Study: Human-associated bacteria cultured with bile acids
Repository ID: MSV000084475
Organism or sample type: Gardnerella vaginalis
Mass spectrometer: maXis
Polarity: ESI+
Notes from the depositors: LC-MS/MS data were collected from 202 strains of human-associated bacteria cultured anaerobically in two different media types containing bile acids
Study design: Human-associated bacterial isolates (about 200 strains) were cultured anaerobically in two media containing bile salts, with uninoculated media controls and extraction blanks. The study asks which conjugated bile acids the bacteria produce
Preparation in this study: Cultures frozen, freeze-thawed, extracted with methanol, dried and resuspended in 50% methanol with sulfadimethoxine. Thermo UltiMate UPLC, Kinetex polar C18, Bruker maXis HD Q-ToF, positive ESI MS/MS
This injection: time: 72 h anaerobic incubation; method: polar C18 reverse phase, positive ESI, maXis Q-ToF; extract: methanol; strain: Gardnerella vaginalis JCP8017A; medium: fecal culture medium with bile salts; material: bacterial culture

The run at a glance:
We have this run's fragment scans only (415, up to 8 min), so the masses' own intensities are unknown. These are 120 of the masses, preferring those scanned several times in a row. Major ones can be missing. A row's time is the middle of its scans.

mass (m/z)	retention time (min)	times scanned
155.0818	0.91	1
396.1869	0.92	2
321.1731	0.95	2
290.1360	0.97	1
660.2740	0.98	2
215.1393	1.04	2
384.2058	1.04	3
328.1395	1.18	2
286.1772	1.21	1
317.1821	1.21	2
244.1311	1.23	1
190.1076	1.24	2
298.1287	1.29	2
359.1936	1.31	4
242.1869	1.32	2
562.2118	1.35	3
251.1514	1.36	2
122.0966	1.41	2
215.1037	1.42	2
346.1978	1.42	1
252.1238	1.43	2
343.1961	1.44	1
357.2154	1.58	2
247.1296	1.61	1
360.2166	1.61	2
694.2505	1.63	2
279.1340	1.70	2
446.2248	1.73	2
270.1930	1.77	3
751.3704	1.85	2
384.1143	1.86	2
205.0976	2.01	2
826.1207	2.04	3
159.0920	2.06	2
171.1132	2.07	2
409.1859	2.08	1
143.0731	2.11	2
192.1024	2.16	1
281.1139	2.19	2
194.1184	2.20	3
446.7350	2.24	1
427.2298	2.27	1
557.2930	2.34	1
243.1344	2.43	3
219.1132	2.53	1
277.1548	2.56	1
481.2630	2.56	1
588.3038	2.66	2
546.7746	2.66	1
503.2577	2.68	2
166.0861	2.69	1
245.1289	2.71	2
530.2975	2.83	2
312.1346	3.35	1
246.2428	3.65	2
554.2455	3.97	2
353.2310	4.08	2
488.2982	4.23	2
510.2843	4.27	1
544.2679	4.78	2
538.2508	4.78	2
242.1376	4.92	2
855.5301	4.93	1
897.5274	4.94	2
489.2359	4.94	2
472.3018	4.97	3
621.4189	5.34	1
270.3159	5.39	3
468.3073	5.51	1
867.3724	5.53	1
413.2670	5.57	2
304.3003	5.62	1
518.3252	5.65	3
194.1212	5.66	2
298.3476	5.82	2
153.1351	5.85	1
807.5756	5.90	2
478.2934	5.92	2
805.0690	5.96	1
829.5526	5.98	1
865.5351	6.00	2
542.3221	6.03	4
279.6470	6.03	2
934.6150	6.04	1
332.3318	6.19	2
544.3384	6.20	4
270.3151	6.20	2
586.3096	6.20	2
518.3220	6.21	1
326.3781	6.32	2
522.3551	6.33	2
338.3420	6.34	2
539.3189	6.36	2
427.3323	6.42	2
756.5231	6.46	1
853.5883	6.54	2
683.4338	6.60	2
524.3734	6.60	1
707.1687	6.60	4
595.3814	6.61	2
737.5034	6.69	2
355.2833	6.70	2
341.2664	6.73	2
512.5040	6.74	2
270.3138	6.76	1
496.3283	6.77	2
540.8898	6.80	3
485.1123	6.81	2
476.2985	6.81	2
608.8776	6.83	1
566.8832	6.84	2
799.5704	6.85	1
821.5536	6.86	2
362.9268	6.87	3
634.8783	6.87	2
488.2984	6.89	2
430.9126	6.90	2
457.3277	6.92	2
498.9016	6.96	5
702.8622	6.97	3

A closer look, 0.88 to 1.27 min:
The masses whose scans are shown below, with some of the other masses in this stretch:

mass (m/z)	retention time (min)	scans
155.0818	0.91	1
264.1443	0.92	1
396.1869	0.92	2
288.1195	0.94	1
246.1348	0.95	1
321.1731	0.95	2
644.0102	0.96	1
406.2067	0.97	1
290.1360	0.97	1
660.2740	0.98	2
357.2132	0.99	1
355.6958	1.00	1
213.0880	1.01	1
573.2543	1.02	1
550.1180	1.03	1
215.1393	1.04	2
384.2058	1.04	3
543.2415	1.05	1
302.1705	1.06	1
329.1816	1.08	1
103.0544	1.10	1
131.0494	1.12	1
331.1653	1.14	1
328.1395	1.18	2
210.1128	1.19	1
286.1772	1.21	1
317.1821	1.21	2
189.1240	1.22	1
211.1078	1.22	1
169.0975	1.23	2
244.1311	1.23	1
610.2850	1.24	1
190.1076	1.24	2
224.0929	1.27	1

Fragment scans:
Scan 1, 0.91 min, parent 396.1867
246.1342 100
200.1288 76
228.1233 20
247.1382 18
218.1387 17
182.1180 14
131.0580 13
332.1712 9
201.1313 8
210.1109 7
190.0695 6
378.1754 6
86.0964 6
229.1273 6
C16H30NO10+; most likely C16H29NO10 as [M+H]+. No structure assigned. (p = 0.81).
Peaks: 378.1754 C16H28NO9+ (H2O lost); 332.1712 C15H26NO7+ (CH2O2 + H2O lost); 246.1342 C11H20NO5+; 228.1233 C11H18NO4+; 218.1387 C10H20NO4+; 200.1288 C10H18NO3+; 182.1180 C10H16NO2+; 86.0964 C5H12N+

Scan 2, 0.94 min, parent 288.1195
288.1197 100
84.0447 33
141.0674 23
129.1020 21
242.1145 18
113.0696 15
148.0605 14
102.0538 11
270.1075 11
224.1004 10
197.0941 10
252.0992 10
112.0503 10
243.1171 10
C11H18N3O6+; most likely C11H17N3O6 as [M+H]+. No structure assigned. (p = 0.72).
Peaks: 288.1197 C11H18N3O6+ precursor; 270.1075 C11H16N3O5+ (H2O lost); 252.0992 C11H14N3O4+ (2 H2O lost); 242.1145 C10H16N3O4+ (CH2O2 lost); 148.0605 C5H10NO4+; 129.1020 C6H13N2O+; 112.0503 C4H6N3O+; 84.0447 C4H6NO+
Structure candidates for C11H17N3O6 [M+H]+, most likely first: 2-[(2-oxopiperidin-3-yl)carbamoylamino]pentanedioic acid, O=C(O)CCC(NC(=O)NC1CCCNC1=O)C(=O)O, p=32%; none of these, p=68%

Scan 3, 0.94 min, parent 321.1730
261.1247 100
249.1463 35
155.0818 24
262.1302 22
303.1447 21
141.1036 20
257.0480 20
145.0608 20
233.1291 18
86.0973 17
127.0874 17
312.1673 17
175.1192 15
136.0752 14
By mass alone: 127.0874 C6H11N2O+, 86.0973 C5H12N+. Often a marker: 86.0973 (leucine or isoleucine immonium); isomers are possible.

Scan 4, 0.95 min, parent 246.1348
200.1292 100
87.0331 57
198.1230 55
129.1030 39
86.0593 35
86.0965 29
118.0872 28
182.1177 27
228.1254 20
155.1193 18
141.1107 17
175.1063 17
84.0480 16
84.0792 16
The ion is C11H20NO5+. A better scan would help confirm this. Much of the strong signal is not assigned to this ion.

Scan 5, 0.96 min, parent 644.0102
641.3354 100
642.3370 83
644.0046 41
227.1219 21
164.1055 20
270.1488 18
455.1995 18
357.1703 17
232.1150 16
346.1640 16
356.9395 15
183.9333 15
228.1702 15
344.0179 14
No annotation.

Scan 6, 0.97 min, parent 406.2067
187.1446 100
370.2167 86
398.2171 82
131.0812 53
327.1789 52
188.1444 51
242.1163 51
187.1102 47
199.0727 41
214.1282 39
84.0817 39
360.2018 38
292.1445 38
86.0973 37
Losses from the precursor: CH2O2 to 360.2018. By mass alone: 131.0812 C5H11N2O2+, 86.0973 C5H12N+, 84.0817 C5H10N+. Often a marker: 86.0973 (leucine or isoleucine immonium), 84.0817 (lysine or pipecolate immonium); isomers are possible.

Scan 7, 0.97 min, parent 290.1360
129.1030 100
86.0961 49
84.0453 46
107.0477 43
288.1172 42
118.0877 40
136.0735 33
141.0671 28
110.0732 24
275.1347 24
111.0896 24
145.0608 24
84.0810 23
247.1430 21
Ion formula probably C11H20N3O6+. A better scan would help confirm this. (p = 0.79).
Peaks: 145.0608 C5H9N2O3+; 129.1030 C6H13N2O+; 107.0477 C5H5N3+•; 86.0961 C5H12N+; 84.0810 C5H10N+; 84.0453 C4H6NO+

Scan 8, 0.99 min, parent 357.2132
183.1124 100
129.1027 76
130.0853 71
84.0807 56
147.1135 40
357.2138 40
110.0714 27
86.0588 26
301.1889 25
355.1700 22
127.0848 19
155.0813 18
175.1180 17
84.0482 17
Ion formula probably C16H29N4O5+. (p = 0.54).
Peaks: 357.2138 C16H29N4O5+ precursor; 183.1124 C9H15N2O2+; 155.0813 C7H11N2O2+; 147.1135 C6H15N2O2+; 129.1027 C6H13N2O+; 110.0714 C5H8N3+; 84.0807 C5H10N+

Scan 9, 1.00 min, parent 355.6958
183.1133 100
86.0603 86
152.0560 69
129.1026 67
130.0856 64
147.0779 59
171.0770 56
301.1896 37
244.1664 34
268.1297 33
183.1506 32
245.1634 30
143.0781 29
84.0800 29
By mass alone: 129.1026 C6H13N2O+, 86.0603 C4H8NO+.

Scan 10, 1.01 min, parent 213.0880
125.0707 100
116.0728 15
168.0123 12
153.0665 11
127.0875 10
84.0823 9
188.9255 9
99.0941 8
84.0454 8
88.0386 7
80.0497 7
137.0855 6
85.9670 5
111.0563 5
C9H13N2O4+; most likely C9H12N2O4 as [M+H]+. No structure assigned. (p = 0.86). Class: Carboxylic acids and derivatives. A better scan would help confirm this.
Peaks: 153.0665 C7H9N2O2+ (C2H4O2 lost); 127.0875 C6H11N2O+ (C3H2O3 lost); 125.0707 C6H9N2O+ (C3H4O3 lost); 111.0563 C5H7N2O+; 88.0386 C3H6NO2+; 84.0454 C4H6NO+; 80.0497 C5H6N+
Structure candidates for C9H12N2O4 [M+H]+, most likely first: O=C(O)CC1NC(=O)C2CCCN2C1=O, p=43%; none of these, p=57%

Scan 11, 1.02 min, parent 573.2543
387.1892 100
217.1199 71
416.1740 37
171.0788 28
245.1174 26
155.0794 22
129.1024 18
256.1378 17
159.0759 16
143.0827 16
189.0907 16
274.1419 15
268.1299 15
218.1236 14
C23H37N6O11+; most likely C23H36N6O11 as [M+H]+. No structure assigned. (p = 0.86). Class: Carboxylic acids and derivatives. A better scan would help confirm this.
Peaks: 268.1299 C12H18N3O4+; 245.1174 C15H17O3+; 217.1199 C10H13N6+; 189.0907 C12H13O2+; 171.0788 C10H9N3+•; 159.0759 C6H11N2O3+; 155.0794 C5H9N5O+•; 129.1024 C6H13N2O+
Structure candidates for C23H36N6O11 [M+H]+, most likely first: CC(O)C(NC(=O)C1CCCN1C(=O)CNC(=O)C1CC(O)CN1C(=O)C(CCC(=O)O)NC(=O)CN)C(=O)O (in silico), p=13%; none of these, p=87%

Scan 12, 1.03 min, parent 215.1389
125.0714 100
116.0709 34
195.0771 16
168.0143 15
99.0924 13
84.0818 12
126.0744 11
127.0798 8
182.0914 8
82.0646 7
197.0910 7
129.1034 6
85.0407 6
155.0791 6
C10H19N2O3+; most likely C10H18N2O3 as [M+H]+. No structure assigned. (p = 0.80).
Peaks: 125.0714 C6H9N2O+ (C4H10O2 lost); 116.0709 C5H10NO2+ (C5H9NO lost); 99.0924 C5H11N2+; 85.0407 C3H5N2O+; 84.0818 C5H10N+; 82.0646 C5H8N+

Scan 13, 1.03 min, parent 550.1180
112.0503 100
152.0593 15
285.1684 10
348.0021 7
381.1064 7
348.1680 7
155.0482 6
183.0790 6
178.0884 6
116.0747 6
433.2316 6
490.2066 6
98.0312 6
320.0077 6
Tentatively Nc1ccn(C2OC(COP(=O)(O)OC3C(O)C(CO)OC3n3ccc(=O)[nH]c3=O)C(O)C2O)c(=O)n1 or a related isomer (C18H24N5O13P, [M+H]+). (p = 0.51). Class: Pyrimidine nucleotides. A better scan would help confirm this.
Peaks: 348.1680 C16H22N5O4+; 112.0503 C4H6N3O+

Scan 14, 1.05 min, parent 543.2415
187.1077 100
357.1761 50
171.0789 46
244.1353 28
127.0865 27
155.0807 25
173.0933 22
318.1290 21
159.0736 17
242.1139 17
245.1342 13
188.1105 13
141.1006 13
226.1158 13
C22H35N6O10+; most likely C22H34N6O10 as [M+H]+. No structure assigned. A better scan would help confirm this. (p = 0.85).
Peaks: 318.1290 C12H20N3O7+; 242.1139 C10H16N3O4+; 226.1158 C5H16N5O5+; 187.1077 C8H15N2O3+; 173.0933 C7H13N2O3+; 171.0789 C10H9N3+•; 155.0807 C5H9N5O+•; 127.0865 C6H11N2O+

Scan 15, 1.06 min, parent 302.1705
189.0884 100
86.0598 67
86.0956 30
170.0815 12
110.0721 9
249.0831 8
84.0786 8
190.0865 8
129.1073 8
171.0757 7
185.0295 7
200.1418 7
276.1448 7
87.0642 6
Ion formula probably C13H24N3O5+. (p = 0.54). Class: Carboxylic acids and derivatives.
Peaks: 190.0865 C11H12NO2+; 170.0815 C8H12NO3+; 110.0721 C5H8N3+; 86.0956 C5H12N+; 86.0598 C4H8NO+

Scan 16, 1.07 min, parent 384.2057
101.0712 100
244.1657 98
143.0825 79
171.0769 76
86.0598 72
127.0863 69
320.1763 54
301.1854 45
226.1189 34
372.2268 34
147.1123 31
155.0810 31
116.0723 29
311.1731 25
By mass alone: 171.0769 C7H11N2O3+, 147.1123 C6H15N2O2+, 101.0712 C4H9N2O+, 86.0598 C4H8NO+.

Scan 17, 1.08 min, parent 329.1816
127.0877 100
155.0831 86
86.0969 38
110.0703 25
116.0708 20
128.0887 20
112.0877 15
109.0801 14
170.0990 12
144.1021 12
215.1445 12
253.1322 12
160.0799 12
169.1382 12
Ion formula probably C14H25N4O5+. A better scan would help confirm this. (p = 0.88).
Peaks: 253.1322 C13H19NO4+•; 144.1021 C7H14NO2+; 127.0877 C6H11N2O+; 116.0708 C5H10NO2+; 112.0877 C5H10N3+; 86.0969 C5H12N+

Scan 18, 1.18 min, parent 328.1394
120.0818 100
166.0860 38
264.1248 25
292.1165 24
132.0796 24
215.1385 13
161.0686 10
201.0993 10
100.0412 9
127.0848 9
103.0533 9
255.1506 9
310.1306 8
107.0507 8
C15H22NO7+; most likely C15H21NO7 as [M+H]+. No structure assigned. (p = 0.77). Class: Carboxylic acids and derivatives.
Peaks: 310.1306 C15H20NO6+ (H2O lost); 264.1248 C14H18NO4+ (CH2O2 + H2O lost); 166.0860 C9H12NO2+; 120.0818 C8H10N+

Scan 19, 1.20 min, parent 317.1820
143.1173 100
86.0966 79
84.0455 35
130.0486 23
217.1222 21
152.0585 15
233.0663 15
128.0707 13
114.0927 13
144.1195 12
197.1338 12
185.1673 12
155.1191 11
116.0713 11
Ion formula probably C13H25N4O5+. (p = 0.54).
Peaks: 217.1222 C12H15N3O+•; 155.1191 C8H15N2O+; 152.0585 C7H8N2O2+•; 143.1173 C7H15N2O+; 128.0707 C6H10NO2+; 116.0713 C5H10NO2+; 86.0966 C5H12N+
Structure candidates for C13H24N4O5 [M+H]+, most likely first: Gly-Leu-Gln, CC(C)CC(NC(=O)CN)C(=O)NC(CCC(N)=O)C(=O)O, p=15%; Leu-Gly-Gln, CC(C)CC(N)C(=O)NCC(=O)NC(CCC(N)=O)C(=O)O, p=6%; Gly-Ile-Gln, CCC(C)C(NC(=O)CN)C(=O)NC(CCC(N)=O)C(=O)O, p=5%; Ile-Gly-Gln, CCC(C)C(N)C(=O)NCC(=O)NC(CCC(N)=O)C(=O)O, p=3%; none of these, p=71%

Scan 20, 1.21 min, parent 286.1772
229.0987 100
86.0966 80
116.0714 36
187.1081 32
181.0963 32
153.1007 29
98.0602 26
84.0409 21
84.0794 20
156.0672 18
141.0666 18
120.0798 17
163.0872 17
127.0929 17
The ion is C13H24N3O4+. A better scan would help confirm this.

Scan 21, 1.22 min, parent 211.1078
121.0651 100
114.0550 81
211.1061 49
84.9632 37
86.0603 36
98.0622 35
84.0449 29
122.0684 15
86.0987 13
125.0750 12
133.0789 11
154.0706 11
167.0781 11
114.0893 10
C10H15N2O3+; most likely C10H14N2O3 as [M+H]+. No structure assigned. (p = 0.88).
Peaks: 211.1061 C10H15N2O3+ precursor; 121.0651 C8H9O+ (C2H6N2O2 lost); 114.0550 C5H8NO2+ (C5H7NO lost); 86.0603 C4H8NO+; 84.0449 C4H6NO+

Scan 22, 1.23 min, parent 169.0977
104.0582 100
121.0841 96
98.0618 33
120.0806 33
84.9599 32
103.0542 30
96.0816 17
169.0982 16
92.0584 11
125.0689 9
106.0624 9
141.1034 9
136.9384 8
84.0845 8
Ion formula probably C8H13N2O2+.

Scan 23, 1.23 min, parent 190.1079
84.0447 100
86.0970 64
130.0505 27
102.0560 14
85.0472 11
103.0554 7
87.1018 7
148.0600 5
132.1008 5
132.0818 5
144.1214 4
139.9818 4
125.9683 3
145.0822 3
The ion is C8H16NO4+. (p = 0.98). Class: Carboxylic acids and derivatives. A better scan would help confirm this.
Peaks: 148.0600 C5H10NO4+ (C3H6 lost); 130.0505 C5H8NO3+ (C3H8O lost); 102.0560 C4H8NO2+ (C4H8O2 lost); 86.0970 C5H12N+; 84.0447 C4H6NO+

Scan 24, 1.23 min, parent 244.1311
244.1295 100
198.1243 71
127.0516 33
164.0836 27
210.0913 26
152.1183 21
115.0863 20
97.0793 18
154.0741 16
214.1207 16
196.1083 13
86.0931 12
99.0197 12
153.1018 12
Losses from the precursor: CH2O to 214.1207. By mass alone: 152.1183 C8H14N3+.

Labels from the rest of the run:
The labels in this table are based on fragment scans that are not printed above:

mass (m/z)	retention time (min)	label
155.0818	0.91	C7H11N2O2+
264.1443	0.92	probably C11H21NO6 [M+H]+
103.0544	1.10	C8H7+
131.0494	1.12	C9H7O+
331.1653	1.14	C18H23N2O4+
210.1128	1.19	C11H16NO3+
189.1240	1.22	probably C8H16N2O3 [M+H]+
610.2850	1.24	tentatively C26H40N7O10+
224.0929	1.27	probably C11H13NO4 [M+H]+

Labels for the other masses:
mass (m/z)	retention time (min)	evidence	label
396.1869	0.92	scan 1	probably C16H29NO10 [M+H]+
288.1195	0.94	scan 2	probably C11H17N3O6 [M+H]+
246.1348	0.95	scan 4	probably C11H20NO5+ (the spectrum may be mixed)
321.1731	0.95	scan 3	unknown
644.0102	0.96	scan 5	unknown
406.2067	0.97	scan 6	unknown
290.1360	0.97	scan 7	tentatively C11H20N3O6+
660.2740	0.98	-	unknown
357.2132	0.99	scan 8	tentatively C16H29N4O5+
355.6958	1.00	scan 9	unknown
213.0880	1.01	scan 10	probably C9H12N2O4 [M+H]+
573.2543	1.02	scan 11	probably C23H36N6O11 [M+H]+
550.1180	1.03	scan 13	tentatively Nc1ccn(C2OC(COP(=O)(O)OC3C(O)C(CO)OC3n3ccc(=O)[nH]c3=O)C(O)C2O)c(=O)n1 or an isomer, C18H24N5O13P [M+H]+
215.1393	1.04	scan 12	probably C10H18N2O3 [M+H]+
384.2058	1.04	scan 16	unknown
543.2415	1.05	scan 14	probably C22H34N6O10 [M+H]+
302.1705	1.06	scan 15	tentatively C13H24N3O5+
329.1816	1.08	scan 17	tentatively C14H25N4O5+
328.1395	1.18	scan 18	probably C15H21NO7 [M+H]+
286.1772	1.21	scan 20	probably C13H24N3O4+
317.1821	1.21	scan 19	tentatively C13H25N4O5+
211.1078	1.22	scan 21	probably C10H14N2O3 [M+H]+
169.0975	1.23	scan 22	tentatively C8H13N2O2+
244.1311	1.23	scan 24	unknown
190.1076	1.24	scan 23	probably C8H16NO4+